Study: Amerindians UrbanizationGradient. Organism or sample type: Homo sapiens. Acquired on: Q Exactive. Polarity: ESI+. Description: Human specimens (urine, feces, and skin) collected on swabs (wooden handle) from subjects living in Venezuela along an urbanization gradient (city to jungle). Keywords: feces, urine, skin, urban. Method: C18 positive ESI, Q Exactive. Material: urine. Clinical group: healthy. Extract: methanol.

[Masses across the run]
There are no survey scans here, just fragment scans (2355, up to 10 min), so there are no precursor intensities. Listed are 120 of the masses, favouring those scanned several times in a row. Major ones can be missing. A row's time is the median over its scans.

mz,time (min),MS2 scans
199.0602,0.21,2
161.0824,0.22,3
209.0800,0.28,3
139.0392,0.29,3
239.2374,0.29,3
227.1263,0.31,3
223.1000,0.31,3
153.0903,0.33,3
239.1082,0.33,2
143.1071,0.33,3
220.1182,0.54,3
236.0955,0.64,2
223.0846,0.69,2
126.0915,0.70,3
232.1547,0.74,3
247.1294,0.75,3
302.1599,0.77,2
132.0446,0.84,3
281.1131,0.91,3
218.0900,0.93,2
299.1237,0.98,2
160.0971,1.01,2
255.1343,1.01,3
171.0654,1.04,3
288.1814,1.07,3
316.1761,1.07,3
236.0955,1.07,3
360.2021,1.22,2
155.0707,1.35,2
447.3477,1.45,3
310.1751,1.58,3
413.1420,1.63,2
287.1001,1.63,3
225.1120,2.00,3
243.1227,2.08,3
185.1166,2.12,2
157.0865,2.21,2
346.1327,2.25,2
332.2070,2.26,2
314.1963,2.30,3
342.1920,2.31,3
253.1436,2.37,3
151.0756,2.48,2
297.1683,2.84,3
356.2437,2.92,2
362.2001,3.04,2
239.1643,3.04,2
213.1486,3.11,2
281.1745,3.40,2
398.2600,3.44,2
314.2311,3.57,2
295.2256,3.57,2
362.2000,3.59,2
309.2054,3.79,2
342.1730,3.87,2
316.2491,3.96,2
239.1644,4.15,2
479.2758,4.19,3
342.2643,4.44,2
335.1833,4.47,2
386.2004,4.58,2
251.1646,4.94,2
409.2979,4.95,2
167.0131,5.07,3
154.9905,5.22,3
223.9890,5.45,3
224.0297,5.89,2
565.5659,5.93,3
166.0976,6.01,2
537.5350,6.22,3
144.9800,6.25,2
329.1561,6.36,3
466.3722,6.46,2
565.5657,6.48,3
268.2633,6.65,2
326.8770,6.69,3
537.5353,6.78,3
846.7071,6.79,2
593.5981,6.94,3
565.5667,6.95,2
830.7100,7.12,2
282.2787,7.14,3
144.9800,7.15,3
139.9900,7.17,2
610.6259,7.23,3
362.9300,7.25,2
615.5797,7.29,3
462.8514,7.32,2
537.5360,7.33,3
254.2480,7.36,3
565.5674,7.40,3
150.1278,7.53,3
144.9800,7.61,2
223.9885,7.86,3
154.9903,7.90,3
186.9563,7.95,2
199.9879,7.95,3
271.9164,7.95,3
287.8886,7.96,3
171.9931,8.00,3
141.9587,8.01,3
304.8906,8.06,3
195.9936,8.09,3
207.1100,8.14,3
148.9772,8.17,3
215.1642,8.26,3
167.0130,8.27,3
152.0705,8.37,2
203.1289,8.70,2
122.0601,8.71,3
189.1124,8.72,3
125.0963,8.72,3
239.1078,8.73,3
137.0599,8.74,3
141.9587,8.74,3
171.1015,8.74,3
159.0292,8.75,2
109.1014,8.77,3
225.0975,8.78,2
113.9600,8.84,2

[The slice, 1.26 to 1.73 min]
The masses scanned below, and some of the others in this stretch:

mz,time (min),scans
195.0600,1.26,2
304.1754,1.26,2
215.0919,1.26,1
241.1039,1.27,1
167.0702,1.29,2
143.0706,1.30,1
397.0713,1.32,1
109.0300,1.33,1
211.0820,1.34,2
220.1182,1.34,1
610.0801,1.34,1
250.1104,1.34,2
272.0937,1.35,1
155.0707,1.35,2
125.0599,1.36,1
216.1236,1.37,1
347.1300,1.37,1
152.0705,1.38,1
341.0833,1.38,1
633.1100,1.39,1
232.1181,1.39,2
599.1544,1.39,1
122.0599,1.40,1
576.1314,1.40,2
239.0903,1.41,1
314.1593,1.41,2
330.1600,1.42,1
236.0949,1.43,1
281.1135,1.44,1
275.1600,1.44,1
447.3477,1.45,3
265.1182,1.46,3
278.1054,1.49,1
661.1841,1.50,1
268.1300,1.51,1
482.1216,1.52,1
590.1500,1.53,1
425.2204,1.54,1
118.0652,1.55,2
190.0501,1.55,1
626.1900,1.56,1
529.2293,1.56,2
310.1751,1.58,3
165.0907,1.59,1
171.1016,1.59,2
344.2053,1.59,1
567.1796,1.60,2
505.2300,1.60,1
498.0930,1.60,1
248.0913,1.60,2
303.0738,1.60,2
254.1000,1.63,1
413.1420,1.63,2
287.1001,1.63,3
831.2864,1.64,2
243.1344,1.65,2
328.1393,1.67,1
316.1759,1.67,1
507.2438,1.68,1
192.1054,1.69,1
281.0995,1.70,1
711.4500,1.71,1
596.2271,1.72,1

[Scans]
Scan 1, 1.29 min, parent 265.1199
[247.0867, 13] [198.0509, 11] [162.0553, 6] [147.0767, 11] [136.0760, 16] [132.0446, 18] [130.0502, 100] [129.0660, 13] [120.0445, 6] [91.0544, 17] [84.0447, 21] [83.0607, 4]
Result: Ion formula probably C13H17N2O4+. Estimated probability 0.80.
Peak formulas, by exact mass:
  162.0553 C9H8NO2+
  147.0767 C5H11N2O3+
  136.0760 C8H10NO+
  132.0446 C8H6NO+
  130.0502 C5H8NO3+
  129.0660 C5H9N2O2+
  120.0445 C7H6NO+
  91.0544 C7H7+
  84.0447 C4H6NO+
  83.0607 C4H7N2+

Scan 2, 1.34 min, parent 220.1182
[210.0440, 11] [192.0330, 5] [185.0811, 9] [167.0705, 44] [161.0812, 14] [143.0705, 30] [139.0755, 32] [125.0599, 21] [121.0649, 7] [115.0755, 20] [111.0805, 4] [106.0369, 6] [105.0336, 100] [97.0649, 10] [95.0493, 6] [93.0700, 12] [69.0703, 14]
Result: Ion formula probably C9H18NO5+. Estimated probability 0.76.
Peak formulas, by exact mass:
  185.0811 C9H13O4+ (H2O + NH3 lost)
  167.0705 C9H11O3+ (2 H2O + NH3 lost)
  161.0812 C7H13O4+ (C2H5NO lost)
  143.0705 C7H11O3+ (C2H7NO2 lost)
  139.0755 C8H11O2+
  125.0599 C7H9O2+
  121.0649 C8H9O+
  115.0755 C6H11O2+
  111.0805 C7H11O+
  105.0336 C7H5O+
  97.0649 C6H9O+
  95.0493 C6H7O+
  93.0700 C7H9+
  69.0703 C5H9+

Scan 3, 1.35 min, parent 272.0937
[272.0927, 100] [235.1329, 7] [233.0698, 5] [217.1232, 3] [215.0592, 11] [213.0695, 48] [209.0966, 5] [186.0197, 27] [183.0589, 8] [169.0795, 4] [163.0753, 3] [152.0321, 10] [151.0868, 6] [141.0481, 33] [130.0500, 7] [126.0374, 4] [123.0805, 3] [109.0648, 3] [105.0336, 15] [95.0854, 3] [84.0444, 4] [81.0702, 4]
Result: Ion formula probably C10H19NNaO4S+. This scan alone may not settle the call.

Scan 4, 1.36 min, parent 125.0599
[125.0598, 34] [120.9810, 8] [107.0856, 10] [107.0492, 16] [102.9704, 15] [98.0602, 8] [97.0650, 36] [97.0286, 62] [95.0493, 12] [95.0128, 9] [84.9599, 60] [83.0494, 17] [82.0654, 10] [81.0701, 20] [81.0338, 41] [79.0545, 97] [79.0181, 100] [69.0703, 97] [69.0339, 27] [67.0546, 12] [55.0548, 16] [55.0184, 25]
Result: Ion formula C7H9O2+; adduct and structure open. Estimated probability 1.00.
Peak formulas, by exact mass:
  125.0598 precursor
  107.0492 C7H7O+ (H2O lost)
  97.0650 C6H9O+ (CO lost)
  97.0286 C5H5O2+ (C2H4 lost)
  95.0493 C6H7O+ (CH2O lost)
  95.0128 C5H3O2+ (C2H6 lost)
  83.0494 C5H7O+ (C2H2O lost)
  81.0701 C6H9+ (CO2 lost)
  81.0338 C5H5O+ (C2H4O lost)
  79.0545 C6H7+ (CH2O2 lost)
  79.0181 C5H3O+ (C2H6O lost)
  69.0703 C5H9+ (C2O2 lost)
  69.0339 C4H5O+ (C3H4O lost)
  67.0546 C5H7+ (C2H2O2 lost)
  55.0548 C4H7+ (C3H2O2 lost)
  55.0184 C3H3O+ (C4H6O lost)

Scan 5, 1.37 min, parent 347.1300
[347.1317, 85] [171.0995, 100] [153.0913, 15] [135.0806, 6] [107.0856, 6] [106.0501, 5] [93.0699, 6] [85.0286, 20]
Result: Ion C13H24NaO9+, likely [M+Na]+ of C13H24O9; structure open. Estimated probability 0.93.
Peak formulas, by exact mass:
  347.1317 precursor
  171.0995 C7H16NaO3+
  153.0913 C9H13O2+
  135.0806 C9H11O+
  107.0856 C8H11+
  93.0699 C7H9+
  85.0286 C4H5O2+

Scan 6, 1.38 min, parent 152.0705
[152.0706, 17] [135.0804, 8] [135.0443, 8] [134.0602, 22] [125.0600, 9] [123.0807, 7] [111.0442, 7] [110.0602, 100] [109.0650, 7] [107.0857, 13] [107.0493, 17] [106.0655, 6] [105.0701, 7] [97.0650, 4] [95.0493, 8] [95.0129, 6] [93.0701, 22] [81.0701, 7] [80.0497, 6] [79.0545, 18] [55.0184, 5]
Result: Ion formula C8H10NO2+; adduct and structure open. Estimated probability 1.00.
Peak formulas, by exact mass:
  152.0706 precursor
  135.0443 C8H7O2+ (NH3 lost)
  134.0602 C8H8NO+ (H2O lost)
  125.0600 C7H9O2+ (HCN lost)
  111.0442 C6H7O2+ (C2H3N lost)
  110.0602 C6H8NO+ (C2H2O lost)
  109.0650 C7H9O+ (HNCO lost)
  107.0493 C7H7O+ (CH3NO lost)
  106.0655 C7H8N+ (CH2O2 lost)
  97.0650 C6H9O+ (C2HNO lost)
  95.0493 C6H7O+ (C2H3NO lost)
  95.0129 C5H3O2+ (C3H7N lost)
  93.0701 C7H9+ (CHNO2 lost)
  81.0701 C6H9+ (C2HNO2 lost)
  80.0497 C5H6N+ (C3H4O2 lost)
  79.0545 C6H7+ (C2H3NO2 lost)
  55.0184 C3H3O+ (C5H7NO lost)

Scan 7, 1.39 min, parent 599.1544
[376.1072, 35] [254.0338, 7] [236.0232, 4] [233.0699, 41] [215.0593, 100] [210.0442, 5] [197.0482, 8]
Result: Candidate ion formulas, none certain: C25H31N2O13S+ 0.20. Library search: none.

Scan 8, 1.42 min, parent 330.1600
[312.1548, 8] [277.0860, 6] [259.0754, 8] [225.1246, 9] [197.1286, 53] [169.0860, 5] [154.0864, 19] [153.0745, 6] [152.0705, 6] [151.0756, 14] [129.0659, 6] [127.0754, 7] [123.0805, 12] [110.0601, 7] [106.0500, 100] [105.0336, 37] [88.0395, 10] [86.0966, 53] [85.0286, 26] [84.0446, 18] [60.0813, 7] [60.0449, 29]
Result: Small ions: 129.0659 C5H9N2O2+, 106.0500 C3H8NO3+, 88.0395 C3H6NO2+, 86.0966 C5H12N+, 85.0286 C4H5O2+, 84.0446 C4H6NO+, 60.0813 C3H10N+, 60.0449 C2H6NO+. Candidate ion formulas, none certain: C13H24N5O3S+ 0.24. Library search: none.

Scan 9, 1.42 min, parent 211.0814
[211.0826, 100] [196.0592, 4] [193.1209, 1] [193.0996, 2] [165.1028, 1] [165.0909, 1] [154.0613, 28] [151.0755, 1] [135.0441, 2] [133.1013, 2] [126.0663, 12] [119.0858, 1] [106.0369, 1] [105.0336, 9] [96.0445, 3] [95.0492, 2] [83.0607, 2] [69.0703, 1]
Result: Ion C8H11N4O3+, likely [M+H]+ of C8H10N4O3; structure open. Estimated probability 0.98.
Peak formulas, by exact mass:
  211.0826 precursor
  196.0592 C7H8N4O3+•
  154.0613 C6H8N3O2+ (C2H3NO lost)
  126.0663 C5H8N3O+ (C3H3NO2 lost)
  96.0445 C5H6NO+
  95.0492 C6H7O+
  83.0607 C4H7N2+
  69.0703 C5H9+
Ranked candidates for C8H10N4O3 [M+H]+:
  1,3,7-trimethyluric acid, Cn1c(=O)c2c(nc(O)n2C)n(C)c1=O (0.35)
  1,7,9-trimethyl-3H-purine-2,6,8-trione, Cn1c(=O)[nH]c2c(c1=O)n(C)c(=O)n2C (0.18)
  1,3,9-trimethyluric acid, Cn1c(=O)c2[nH]c(=O)n(C)c2n(C)c1=O (0.15)
  other (0.32)

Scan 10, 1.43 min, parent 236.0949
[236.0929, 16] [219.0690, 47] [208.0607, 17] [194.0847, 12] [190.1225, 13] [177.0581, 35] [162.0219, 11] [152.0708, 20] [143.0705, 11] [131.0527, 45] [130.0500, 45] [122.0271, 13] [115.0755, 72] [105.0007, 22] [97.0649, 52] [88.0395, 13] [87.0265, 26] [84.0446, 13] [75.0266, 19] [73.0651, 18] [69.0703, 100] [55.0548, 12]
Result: Ion C9H18NO4S+, likely [M+H]+ of C9H17NO4S; structure open. Estimated probability 0.98. Class: Carboxylic acids and derivatives.
Peak formulas, by exact mass:
  236.0929 precursor
  219.0690 C9H15O4S+ (NH3 lost)
  194.0847 C7H16NO3S+ (C2H2O lost)
  177.0581 C7H13O3S+ (C2H5NO lost)
  162.0219 C5H8NO3S+ (C4H10O lost)
  152.0708 C8H10NO2+
  143.0705 C7H11O3+ (C2H7NOS lost)
  131.0527 C6H11OS+
  130.0500 C5H8NO3+
  122.0271 C3H8NO2S+
  115.0755 C6H11O2+
  105.0007 C3H5O2S+
  97.0649 C6H9O+
  88.0395 C3H6NO2+
  87.0265 C4H7S+
  84.0446 C4H6NO+
  75.0266 C3H7S+
  73.0651 C4H9O+
  69.0703 C5H9+
  55.0548 C4H7+
Ranked candidates for C9H17NO4S [M+H]+:
  6-(2-amino-2-carboxyethyl)sulfanylhexanoic acid, NC(CSCCCCCC(=O)O)C(=O)O (0.38)
  other (0.62)

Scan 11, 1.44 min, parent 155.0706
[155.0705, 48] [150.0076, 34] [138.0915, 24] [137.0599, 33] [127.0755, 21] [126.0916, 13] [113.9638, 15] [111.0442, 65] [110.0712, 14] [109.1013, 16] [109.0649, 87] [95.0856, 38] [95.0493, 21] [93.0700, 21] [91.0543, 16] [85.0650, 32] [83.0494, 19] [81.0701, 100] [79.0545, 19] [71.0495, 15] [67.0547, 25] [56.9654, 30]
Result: Ion formula C8H11O3+; adduct and structure open. Estimated probability 1.00.
Peak formulas, by exact mass:
  155.0705 precursor
  137.0599 C8H9O2+ (H2O lost)
  127.0755 C7H11O2+ (CO lost)
  111.0442 C6H7O2+ (C2H4O lost)
  109.0649 C7H9O+ (CH2O2 lost)
  95.0493 C6H7O+ (C2H4O2 lost)
  93.0700 C7H9+ (CH2O3 lost)
  91.0543 C7H7+ (CH2O2 + H2O lost)
  85.0650 C5H9O+ (C3H2O2 lost)
  83.0494 C5H7O+ (C3H4O2 lost)
  81.0701 C6H9+ (C2H2O3 lost)
  79.0545 C6H7+ (C2H4O3 lost)
  71.0495 C4H7O+ (C4H4O2 lost)
  67.0547 C5H7+ (C3H4O3 lost)

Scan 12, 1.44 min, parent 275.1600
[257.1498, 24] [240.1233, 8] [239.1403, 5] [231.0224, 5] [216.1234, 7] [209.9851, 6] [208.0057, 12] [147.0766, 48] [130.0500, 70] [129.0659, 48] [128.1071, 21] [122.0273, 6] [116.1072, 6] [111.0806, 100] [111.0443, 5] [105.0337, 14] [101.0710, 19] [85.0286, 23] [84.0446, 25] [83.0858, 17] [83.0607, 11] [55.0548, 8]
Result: Ion C12H23N2O5+, likely [M+H]+ of C12H22N2O5; structure open. Estimated probability 0.95. Class: Carboxylic acids and derivatives.
Peak formulas, by exact mass:
  257.1498 C12H21N2O4+ (H2O lost)
  240.1233 C12H18NO4+ (H2O + NH3 lost)
  239.1403 C12H19N2O3+ (2 H2O lost)
  216.1234 C10H18NO4+ (C2H5NO lost)
  147.0766 C5H11N2O3+
  130.0500 C5H8NO3+
  129.0659 C5H9N2O2+
  128.1071 C7H14NO+
  116.1072 C6H14NO+
  111.0806 C7H11O+
  111.0443 C6H7O2+
  105.0337 C7H5O+
  101.0710 C4H9N2O+
  85.0286 C4H5O2+
  84.0446 C4H6NO+
  83.0858 C6H11+
  83.0607 C4H7N2+
  55.0548 C4H7+
Ranked candidates for C12H22N2O5 [M+H]+:
  N(2)-(3-hydroxy-3-methylhexanoyl)-glutamine, CCCC(C)(O)CC(=O)NC(CCC(N)=O)C(=O)O (0.06)
  5-amino-2-(3-hydroxyheptanoylamino)-5-oxopentanoic acid, CCCCC(O)CC(=O)NC(CCC(N)=O)C(=O)O (in silico) (0.04)
  other (0.90)

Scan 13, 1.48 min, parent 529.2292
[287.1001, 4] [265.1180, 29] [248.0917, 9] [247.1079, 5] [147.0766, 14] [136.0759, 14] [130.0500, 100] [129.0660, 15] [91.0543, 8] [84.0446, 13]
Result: Ion formula C26H33N4O8+; adduct and structure open. Estimated probability 1.00. Class: Carboxylic acids and derivatives.
Peak formulas, by exact mass:
  287.1001 C10H15N4O6+
  265.1180 C13H17N2O4+
  248.0917 C13H14NO4+
  247.1079 C13H15N2O3+
  147.0766 C5H11N2O3+
  136.0759 C8H10NO+
  130.0500 C5H8NO3+
  129.0660 C5H9N2O2+
  91.0543 C7H7+
  84.0446 C4H6NO+

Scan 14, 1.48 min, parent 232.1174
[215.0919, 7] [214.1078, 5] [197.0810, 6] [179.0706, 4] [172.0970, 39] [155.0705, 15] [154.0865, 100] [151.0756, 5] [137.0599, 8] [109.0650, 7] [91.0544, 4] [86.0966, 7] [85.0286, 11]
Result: Ion formula C10H18NO5+; adduct and structure open. Estimated probability 0.99.
Peak formulas, by exact mass:
  215.0919 C10H15O5+ (NH3 lost)
  214.1078 C10H16NO4+ (H2O lost)
  197.0810 C10H13O4+ (H2O + NH3 lost)
  179.0706 C10H11O3+ (2 H2O + NH3 lost)
  172.0970 C8H14NO3+ (C2H4O2 lost)
  155.0705 C8H11O3+ (C2H7NO2 lost)
  154.0865 C8H12NO2+ (C2H6O3 lost)
  151.0756 C9H11O2+
  137.0599 C8H9O2+
  109.0650 C7H9O+
  91.0544 C7H7+
  86.0966 C5H12N+
  85.0286 C4H5O2+

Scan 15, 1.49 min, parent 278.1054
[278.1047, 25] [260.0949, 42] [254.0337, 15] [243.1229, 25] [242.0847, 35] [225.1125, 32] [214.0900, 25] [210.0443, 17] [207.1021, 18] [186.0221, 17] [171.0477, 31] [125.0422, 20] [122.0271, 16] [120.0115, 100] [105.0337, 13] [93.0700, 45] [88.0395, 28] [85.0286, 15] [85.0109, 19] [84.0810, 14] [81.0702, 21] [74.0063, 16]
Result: Ion formula probably C11H20NO5S+. Estimated probability 0.85.
Peak formulas, by exact mass:
  278.1047 precursor
  260.0949 C11H18NO4S+ (H2O lost)
  242.0847 C11H16NO3S+ (2 H2O lost)
  214.0900 C10H16NO2S+ (CH2O2 + H2O lost)
  210.0443 C6H12NO5S+ (C5H8 lost)
  171.0477 C8H11O2S+
  125.0422 C7H9S+
  122.0271 C3H8NO2S+
  120.0115 C3H6NO2S+
  105.0337 C7H5O+
  93.0700 C7H9+
  88.0395 C3H6NO2+
  85.0286 C4H5O2+
  85.0109 C4H5S+
  84.0810 C5H10N+
  81.0702 C6H9+
  74.0063 C2H4NS+

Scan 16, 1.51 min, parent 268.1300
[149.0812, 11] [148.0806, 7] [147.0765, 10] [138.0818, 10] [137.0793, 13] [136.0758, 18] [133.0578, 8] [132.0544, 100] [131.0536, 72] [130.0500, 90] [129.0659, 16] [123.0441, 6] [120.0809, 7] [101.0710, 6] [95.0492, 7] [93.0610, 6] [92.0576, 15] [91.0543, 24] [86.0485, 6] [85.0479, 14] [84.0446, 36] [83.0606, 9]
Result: Small ions: 147.0765 C5H11N2O3+, 130.0500 C5H8NO3+, 129.0659 C5H9N2O2+, 120.0809 C8H10N+, 101.0710 C4H9N2O+, 91.0543 C7H7+, 84.0446 C4H6NO+, 83.0606 C4H7N2+. Formula: undetermined. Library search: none.

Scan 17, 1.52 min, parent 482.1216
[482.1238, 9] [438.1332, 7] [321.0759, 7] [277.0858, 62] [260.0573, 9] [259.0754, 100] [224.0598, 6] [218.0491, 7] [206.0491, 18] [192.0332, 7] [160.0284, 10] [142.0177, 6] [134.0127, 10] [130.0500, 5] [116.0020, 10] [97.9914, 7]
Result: Candidate ion formulas, none certain: C21H25NO10P+ 0.66. Assuming C21H25NO10P+: assigned ions: 438.1332 C20H25NO8P+, 321.0759 C19H13O5+, 277.0858 C18H13O3+, 259.0754 C18H11O2+, 130.0500 C5H8NO3+. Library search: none.

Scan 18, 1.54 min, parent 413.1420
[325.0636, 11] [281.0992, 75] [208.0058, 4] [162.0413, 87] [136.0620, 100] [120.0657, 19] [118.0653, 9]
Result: Putatively N6-Threonylcarbamoyladenosine (C15H20N6O8, [M+H]+): CC(O)C(NC(=O)Nc1ncnc2c1ncn2C1OC(CO)C(O)C1O)C(=O)O. Compound class: Nucleosides, nucleotides, and analogues > Purine nucleosides.
Peak formulas, by exact mass:
  281.0992 C10H13N6O4+
  162.0413 C6H4N5O+
  136.0620 C5H6N5+ protonated adenine
  120.0657 C4H10NO3+

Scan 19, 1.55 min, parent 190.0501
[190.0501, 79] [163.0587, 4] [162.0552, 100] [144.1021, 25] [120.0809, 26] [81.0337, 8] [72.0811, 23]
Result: Ion C10H8NO3+, likely [M+H]+ of C10H7NO3; structure open. Estimated probability 0.95.
Peak formulas, by exact mass:
  190.0501 precursor
  162.0552 C9H8NO2+ (CO lost)
  81.0337 C5H5O+

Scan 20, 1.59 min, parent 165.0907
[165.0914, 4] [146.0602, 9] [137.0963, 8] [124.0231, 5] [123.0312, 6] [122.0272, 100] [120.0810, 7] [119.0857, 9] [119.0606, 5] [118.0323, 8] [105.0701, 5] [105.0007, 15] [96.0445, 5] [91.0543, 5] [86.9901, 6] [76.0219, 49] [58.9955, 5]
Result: Ion formula C10H13O2+; adduct and structure open. This scan alone may not settle the call. Some main peaks are unassigned, so the spectrum may be mixed.

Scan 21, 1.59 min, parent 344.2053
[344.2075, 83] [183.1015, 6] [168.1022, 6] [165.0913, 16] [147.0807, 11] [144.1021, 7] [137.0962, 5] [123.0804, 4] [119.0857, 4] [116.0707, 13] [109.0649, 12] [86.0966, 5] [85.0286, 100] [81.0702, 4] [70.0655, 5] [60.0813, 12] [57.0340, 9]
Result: CAR 10:2;O2, C17H29NO6, [M+H]+; acylcarnitine by its class-specific fragments.
Peak formulas, by exact mass:
  344.2075 precursor
  183.1015 C10H15O3+
  168.1022 C9H14NO2+
  165.0913 C10H13O2+
  147.0807 C10H11O+
  144.1021 C7H14NO2+
  137.0962 C9H13O+
  123.0804 C8H11O+
  119.0857 C9H11+
  116.0707 C5H10NO2+
  109.0649 C7H9O+
  86.0966 C5H12N+
  85.0286 C4H5O2+
  81.0702 C6H9+
  70.0655 C4H8N+
  60.0813 C3H10N+
  57.0340 C3H5O+

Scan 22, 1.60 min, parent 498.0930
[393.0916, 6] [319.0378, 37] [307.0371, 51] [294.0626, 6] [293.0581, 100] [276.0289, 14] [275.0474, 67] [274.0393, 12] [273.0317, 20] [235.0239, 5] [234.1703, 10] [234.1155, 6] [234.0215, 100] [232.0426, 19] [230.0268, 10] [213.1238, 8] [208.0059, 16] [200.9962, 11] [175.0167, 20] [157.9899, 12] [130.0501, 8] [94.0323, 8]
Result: Small ions: 130.0501 C5H8NO3+. Formula: undetermined. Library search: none.

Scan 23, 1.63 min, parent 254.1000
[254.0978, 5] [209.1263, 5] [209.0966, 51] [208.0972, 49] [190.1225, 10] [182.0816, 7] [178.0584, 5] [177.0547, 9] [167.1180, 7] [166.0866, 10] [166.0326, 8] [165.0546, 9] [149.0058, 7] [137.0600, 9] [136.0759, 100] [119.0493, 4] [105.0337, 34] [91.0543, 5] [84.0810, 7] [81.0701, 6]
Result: Ion C10H17NNaO5+, likely [M+Na]+ of C10H17NO5; structure open. Another ion of the same compound would help confirm this. Estimated probability 0.84.
Peak formulas, by exact mass:
  254.0978 precursor
  182.0816 C9H12NO3+
  177.0547 C10H9O3+
  166.0866 C9H12NO2+
  165.0546 C9H9O3+
  137.0600 C8H9O2+
  136.0759 C8H10NO+
  119.0493 C8H7O+
  105.0337 C7H5O+
  91.0543 C7H7+
  84.0810 C5H10N+
  81.0701 C6H9+

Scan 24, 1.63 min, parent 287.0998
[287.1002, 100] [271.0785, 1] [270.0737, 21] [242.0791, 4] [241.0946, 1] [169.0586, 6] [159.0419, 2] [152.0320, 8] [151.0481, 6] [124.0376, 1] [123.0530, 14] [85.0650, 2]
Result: [M+Na]+, C13H16N2O4, OC(=O)C(CCC(N)=O)NC(=O)Cc1ccccc1, Phenylacetylglutamine [level 2]. (Carboxylic acids and derivatives).
Peak formulas, by exact mass:
  287.1002 precursor
  270.0737 C13H13NNaO4+ (NH3 lost)
  169.0586 C5H10N2NaO3+
  152.0320 C5H7NNaO3+
  151.0481 C5H8N2NaO2+
  123.0530 C4H8N2NaO+

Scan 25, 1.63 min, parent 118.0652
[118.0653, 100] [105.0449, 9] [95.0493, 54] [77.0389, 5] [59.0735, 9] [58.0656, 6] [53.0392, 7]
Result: Ion formula probably C8H8N+.

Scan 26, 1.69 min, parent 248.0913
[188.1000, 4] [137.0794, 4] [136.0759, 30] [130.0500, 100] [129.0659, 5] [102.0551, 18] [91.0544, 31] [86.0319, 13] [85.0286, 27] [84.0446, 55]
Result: [M+H-H2O]+ of C13H15NO5; a weak lead is N-Phenylacetylglutamic acid, O=C(O)CCC(NC(=O)Cc1ccccc1)C(=O)O or something close to it. Estimated probability 0.62. Class: Carboxylic acids and derivatives.
Peak formulas, by exact mass:
  136.0759 C8H10NO+
  130.0500 C5H8NO3+
  102.0551 C4H8NO2+
  91.0544 C7H7+
  85.0286 C4H5O2+
  84.0446 C4H6NO+
Ranked candidates for C13H15NO5 [M+H-H2O]+:
  N-Phenylacetylglutamic acid, O=C(O)CCC(NC(=O)Cc1ccccc1)C(=O)O (0.44)
  other (0.56)

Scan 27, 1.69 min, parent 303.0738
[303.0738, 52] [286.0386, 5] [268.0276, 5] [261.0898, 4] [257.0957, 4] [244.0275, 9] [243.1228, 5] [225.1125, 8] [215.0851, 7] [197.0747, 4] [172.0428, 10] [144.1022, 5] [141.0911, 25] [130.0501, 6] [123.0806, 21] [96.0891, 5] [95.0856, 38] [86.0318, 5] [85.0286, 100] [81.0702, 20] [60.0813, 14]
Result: Elutes with scan 24, and the two masses fit one molecule, C13H16N2O4, as [M+Na]+ there and [M+K]+ here. [M+K]+ of C13H16N2O4, probably Phenylacetylglutamine, NC(=O)CCC(NC(=O)Cc1ccccc1)C(=O)O. Estimated probability 0.81. Class: Carboxylic acids and derivatives. Another ion of the same compound would help confirm this.
Peak formulas, by exact mass:
  303.0738 precursor
  144.1022 C7H14NO2+
  141.0911 C8H13O2+
  130.0501 C5H8NO3+
  123.0806 C8H11O+
  95.0856 C7H11+
  85.0286 C4H5O2+
  81.0702 C6H9+
  60.0813 C3H10N+

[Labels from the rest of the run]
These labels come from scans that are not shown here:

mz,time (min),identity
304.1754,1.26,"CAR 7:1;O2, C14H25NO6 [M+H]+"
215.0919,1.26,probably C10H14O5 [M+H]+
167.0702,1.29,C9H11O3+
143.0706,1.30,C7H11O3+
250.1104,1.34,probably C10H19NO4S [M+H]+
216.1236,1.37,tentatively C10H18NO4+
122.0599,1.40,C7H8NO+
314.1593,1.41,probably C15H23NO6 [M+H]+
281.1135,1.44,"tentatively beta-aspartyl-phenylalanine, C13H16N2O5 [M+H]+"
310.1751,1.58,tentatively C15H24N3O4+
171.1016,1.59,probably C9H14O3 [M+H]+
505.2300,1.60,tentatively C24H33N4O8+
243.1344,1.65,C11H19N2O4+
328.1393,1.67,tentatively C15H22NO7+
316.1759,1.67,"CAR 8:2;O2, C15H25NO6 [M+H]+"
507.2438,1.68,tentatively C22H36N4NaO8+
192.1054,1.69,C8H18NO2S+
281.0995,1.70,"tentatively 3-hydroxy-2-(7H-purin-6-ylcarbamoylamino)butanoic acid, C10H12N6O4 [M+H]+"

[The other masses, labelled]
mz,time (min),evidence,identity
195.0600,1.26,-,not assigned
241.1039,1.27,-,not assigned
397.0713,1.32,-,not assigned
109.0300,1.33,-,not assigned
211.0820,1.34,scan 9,probably C8H10N4O3 [M+H]+
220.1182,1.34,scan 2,tentatively C9H18NO5+
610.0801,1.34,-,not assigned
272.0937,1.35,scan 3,tentatively C10H19NNaO4S+
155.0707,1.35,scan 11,C8H11O3+
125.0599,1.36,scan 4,C7H9O2+
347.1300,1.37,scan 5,probably C13H24O9 [M+Na]+
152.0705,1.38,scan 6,C8H10NO2+
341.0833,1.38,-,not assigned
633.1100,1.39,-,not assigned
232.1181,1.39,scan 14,C10H18NO5+
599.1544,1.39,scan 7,not assigned
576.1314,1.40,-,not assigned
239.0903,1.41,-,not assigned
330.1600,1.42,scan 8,not assigned
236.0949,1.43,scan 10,probably C9H17NO4S [M+H]+
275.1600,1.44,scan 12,probably C12H22N2O5 [M+H]+
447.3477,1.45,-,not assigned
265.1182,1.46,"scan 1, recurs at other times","tentatively C13H17N2O4+ (perhaps background, or a peak's tail)"
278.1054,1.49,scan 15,tentatively C11H20NO5S+
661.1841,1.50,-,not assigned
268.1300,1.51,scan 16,not assigned
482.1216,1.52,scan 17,not assigned
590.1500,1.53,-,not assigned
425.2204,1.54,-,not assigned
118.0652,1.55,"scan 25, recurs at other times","tentatively C8H8N+ (perhaps background, or a peak's tail)"
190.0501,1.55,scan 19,probably C10H7NO3 [M+H]+
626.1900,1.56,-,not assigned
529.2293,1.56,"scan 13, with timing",probably [2M+H]+ of the molecule that gives 287.1001 (putatively Phenylacetylglutamine)
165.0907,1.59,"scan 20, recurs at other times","probably C10H13O2+ (the spectrum may be mixed) (perhaps background, or a peak's tail)"
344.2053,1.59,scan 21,"CAR 10:2;O2, C17H29NO6 [M+H]+"
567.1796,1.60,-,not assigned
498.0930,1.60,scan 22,not assigned
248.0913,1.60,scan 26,"tentatively N-Phenylacetylglutamic acid or an isomer, C13H15NO5 [M+H-H2O]+"
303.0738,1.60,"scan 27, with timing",probably [M+K]+ of the molecule that gives 287.1001 (putatively Phenylacetylglutamine)
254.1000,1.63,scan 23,probably C10H17NO5 [M+Na]+
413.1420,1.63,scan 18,"putatively N6-Threonylcarbamoyladenosine, C15H20N6O8 [M+H]+"
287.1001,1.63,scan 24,"putatively Phenylacetylglutamine, C13H16N2O4 [M+Na]+"
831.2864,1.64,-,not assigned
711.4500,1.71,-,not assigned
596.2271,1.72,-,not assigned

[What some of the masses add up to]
- At 1.63 min, 3 masses probably come from one molecule, putatively Phenylacetylglutamine (C13H16N2O4): 287.1001 [M+Na]+, 303.0738 [M+K]+ and 529.2293 [2M+H]+.